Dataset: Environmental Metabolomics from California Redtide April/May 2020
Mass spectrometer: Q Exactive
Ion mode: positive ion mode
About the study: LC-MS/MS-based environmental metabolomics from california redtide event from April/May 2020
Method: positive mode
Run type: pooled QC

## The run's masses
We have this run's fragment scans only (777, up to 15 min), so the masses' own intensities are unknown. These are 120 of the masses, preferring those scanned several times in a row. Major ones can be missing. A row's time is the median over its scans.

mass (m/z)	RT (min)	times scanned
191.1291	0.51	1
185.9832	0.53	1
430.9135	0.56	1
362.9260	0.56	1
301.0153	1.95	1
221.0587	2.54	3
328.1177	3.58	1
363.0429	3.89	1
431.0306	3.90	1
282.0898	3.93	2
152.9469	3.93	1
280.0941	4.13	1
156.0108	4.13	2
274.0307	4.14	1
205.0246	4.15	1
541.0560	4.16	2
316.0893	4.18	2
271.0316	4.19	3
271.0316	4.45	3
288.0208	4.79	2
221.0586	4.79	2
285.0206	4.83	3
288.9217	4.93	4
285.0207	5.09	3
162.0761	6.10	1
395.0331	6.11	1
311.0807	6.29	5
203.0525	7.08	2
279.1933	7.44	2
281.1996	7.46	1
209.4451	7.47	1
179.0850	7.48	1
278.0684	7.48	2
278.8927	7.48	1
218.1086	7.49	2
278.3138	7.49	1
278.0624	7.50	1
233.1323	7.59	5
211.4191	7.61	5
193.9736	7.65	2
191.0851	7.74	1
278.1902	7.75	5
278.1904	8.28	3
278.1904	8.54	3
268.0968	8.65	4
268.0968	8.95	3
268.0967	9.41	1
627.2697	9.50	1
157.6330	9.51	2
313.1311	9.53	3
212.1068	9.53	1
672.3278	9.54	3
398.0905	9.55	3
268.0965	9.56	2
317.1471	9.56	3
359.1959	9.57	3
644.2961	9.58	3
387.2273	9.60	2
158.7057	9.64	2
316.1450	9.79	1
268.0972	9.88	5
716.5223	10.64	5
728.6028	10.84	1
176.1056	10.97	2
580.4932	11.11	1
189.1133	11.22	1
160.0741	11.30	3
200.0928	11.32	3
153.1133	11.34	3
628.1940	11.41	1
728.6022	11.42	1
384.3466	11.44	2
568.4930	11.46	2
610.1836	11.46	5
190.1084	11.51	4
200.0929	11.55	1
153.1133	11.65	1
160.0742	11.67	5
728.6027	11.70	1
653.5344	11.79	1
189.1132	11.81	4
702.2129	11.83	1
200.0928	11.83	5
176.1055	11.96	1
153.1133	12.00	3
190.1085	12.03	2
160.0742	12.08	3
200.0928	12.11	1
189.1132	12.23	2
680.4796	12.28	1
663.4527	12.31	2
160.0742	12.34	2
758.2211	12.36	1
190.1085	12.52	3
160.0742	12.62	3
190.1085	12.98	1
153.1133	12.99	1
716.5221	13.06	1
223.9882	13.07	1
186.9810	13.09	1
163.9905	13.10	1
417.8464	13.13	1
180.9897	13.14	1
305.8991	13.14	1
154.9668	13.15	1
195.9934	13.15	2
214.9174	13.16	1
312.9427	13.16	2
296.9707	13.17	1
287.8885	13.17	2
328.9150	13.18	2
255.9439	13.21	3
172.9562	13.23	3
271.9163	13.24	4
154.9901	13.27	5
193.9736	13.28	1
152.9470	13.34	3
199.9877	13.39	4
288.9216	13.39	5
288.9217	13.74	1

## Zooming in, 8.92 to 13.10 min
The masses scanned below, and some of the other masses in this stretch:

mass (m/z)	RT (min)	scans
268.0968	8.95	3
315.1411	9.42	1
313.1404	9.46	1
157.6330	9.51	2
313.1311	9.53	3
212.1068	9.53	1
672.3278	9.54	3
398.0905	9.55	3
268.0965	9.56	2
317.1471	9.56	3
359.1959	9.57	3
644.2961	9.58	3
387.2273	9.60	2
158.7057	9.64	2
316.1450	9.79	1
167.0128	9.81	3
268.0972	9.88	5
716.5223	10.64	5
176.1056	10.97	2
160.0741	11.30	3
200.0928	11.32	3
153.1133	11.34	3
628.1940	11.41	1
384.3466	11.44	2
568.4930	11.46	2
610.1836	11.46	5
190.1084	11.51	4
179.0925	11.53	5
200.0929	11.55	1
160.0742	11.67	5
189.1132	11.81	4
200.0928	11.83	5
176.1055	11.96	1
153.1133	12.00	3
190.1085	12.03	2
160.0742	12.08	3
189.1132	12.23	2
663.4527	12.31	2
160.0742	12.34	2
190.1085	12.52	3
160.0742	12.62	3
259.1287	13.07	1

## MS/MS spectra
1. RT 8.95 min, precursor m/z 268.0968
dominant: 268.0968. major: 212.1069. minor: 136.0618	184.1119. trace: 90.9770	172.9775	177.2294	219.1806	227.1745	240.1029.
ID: Composition C16H14NO3+; not identified further. (p = 0.96). Likely class: Coumarins and derivatives. This scan alone may not settle the call.
Peak formulas, by exact mass:
- 184.1119: C13H14N+
- 212.1069: C14H14NO+
- 240.1029: C15H14NO2+
- 268.0968: precursor

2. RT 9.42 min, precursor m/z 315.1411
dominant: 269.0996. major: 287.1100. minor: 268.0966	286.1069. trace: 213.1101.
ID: Losses from the precursor: C2H4 to 287.1100, C2H6O to 269.0996. Tentative formulas, best first: C19H23O2S+ 0.35; C13H24NaO7+ 0.34.

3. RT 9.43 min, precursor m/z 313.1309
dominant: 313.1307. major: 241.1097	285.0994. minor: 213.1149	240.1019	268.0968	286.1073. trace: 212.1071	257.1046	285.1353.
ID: Losses from the precursor: C2H4 to 285.0994. Tentative formulas, best first: C14H22N2O4P+ 0.10.

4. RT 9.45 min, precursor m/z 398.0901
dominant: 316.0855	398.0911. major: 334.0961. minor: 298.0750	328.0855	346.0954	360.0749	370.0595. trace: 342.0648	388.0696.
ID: Losses from the precursor: C2H4 to 370.0595. Tentative formulas, best first: C17H20NO8S+ 0.81; C20H17ClN3O4+ 0.16. Assuming C17H20NO8S+: assigned ions: 370.0595 C15H16NO8S+, 360.0749 C14H18NO8S+, 328.0855 C14H18NO6S+, 316.0855 C13H18NO6S+, 298.0750 C13H16NO5S+.

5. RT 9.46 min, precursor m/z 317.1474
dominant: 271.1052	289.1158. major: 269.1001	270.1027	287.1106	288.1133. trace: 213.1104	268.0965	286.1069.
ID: Losses from the precursor: C2H4 to 289.1158, C2H6O to 271.1052.

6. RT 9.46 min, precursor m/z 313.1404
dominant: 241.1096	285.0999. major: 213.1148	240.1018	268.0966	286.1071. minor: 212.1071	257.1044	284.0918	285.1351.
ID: Likely metal adduct ion. (p = 0.54)

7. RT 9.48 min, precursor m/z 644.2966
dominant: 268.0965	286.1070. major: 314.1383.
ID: Tentatively Coumarin 314, CCOC(=O)c1cc2cc3c4c(c2oc1=O)CCCN4CCC3 (C18H19NO4, [2M+NH4]+). Another ion of the same compound would help confirm this. (p = 0.52).
Peak formulas, by exact mass:
- 268.0965: C16H14NO3+
- 286.1070: C16H16NO4+
- 314.1383: C18H20NO4+

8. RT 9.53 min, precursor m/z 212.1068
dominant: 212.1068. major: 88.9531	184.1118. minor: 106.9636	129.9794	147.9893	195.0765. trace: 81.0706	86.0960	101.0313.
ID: Best ion formula, uncertain: C14H14NO+. Possibly formed in the source.

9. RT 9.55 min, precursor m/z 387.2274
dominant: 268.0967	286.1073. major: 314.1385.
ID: Tentative formulas, best first: C22H31N2O4+ 0.21.

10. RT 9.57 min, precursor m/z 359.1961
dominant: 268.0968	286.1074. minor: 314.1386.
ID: Best ion formula, uncertain: C20H27N2O4+. Some main peaks are unassigned, so the spectrum may be mixed.

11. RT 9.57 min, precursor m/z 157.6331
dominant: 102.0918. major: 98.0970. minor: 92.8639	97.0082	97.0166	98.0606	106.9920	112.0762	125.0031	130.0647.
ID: No annotation.

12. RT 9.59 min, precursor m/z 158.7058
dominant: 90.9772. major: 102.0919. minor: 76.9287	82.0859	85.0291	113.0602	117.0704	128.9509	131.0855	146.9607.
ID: Likely inorganic or metal-containing ion. (p = 0.80)

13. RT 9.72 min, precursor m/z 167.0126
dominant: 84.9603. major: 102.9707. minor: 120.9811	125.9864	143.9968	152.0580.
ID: Likely inorganic or metal-containing ion. (p = 0.80)

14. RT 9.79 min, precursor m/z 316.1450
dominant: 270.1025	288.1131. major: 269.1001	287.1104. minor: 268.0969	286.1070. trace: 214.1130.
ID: Losses from the precursor: C2H4 to 288.1131, C2H6O to 270.1025. Tentative formulas, best first: C20H18N3O+ 0.15.

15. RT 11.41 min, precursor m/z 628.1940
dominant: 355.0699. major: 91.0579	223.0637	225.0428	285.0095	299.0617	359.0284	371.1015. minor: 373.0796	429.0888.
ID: Likely siloxane background ion. (p = 0.95)

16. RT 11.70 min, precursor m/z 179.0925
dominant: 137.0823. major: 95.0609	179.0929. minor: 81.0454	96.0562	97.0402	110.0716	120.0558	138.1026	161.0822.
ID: Likely formula C8H10N4O ([M+H]+, ion C8H11N4O+). (p = 0.82).
Peak formulas, by exact mass:
- 81.0454: C4H5N2+
- 95.0609: C5H7N2+
- 96.0562: C4H6N3+
- 97.0402: C4H5N2O+
- 110.0716: C5H8N3+
- 120.0558: C6H6N3+
- 137.0823: C6H9N4+
- 161.0822: C8H9N4+
- 179.0929: precursor
Structure candidates for C8H10N4O [M+H]+, most likely first:
- N-[(Z)-1-pyrazin-2-ylethylideneamino]acetamide, CC(=O)NN=C(C)c1cnccn1 (11%)
- other (89%)

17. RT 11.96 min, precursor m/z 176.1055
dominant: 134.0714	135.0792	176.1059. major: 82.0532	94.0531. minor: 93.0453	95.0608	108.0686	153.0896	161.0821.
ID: Low-mass fragments fit 134.0714 C7H8N3+.

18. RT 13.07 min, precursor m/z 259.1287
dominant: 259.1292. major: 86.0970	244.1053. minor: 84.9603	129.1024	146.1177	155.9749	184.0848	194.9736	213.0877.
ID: Likely formula C11H18N2O5 ([M+H]+, ion C11H19N2O5+). (p = 0.78).
Peak formulas, by exact mass:
- 86.0970: C5H12N+
- 129.1024: C6H13N2O+
- 146.1177: C7H16NO2+
- 184.0848: C8H12N2O3+•
- 213.0877: C9H13N2O4+
- 244.1053: C10H16N2O5+•
- 259.1292: precursor

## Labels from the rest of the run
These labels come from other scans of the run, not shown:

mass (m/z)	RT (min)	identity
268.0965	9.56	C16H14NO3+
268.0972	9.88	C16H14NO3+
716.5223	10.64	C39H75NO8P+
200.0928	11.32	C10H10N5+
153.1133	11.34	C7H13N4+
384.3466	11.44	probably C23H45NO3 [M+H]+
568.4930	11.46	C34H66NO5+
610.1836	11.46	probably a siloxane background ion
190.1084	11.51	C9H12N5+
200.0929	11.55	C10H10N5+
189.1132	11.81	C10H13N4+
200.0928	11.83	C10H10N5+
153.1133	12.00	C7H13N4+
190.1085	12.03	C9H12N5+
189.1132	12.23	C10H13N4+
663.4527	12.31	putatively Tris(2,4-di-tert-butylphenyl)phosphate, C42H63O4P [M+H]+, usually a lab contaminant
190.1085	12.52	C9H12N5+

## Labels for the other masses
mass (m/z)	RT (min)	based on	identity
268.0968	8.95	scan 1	probably C16H14NO3+
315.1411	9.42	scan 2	not assigned
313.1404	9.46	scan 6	probably a metal adduct ion
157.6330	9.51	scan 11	not assigned
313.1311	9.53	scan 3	not assigned
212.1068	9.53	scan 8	tentatively C14H14NO+
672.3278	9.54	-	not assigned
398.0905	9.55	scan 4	not assigned
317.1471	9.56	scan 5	not assigned
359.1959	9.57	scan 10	tentatively C20H27N2O4+ (the spectrum may be mixed)
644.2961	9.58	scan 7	tentatively Coumarin 314, C18H19NO4 [2M+NH4]+, usually a lab contaminant
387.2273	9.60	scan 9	not assigned
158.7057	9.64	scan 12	probably an inorganic or metal-containing ion
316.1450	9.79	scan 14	not assigned
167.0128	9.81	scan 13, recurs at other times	probably an inorganic or metal-containing ion (perhaps background, or a peak's tail)
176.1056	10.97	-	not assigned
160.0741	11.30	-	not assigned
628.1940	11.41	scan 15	probably a siloxane background ion
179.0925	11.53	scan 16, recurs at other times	probably C8H10N4O [M+H]+ (perhaps background, or a peak's tail)
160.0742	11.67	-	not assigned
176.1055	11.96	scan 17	not assigned
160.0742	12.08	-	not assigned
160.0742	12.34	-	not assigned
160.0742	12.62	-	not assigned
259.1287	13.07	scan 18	probably C11H18N2O5 [M+H]+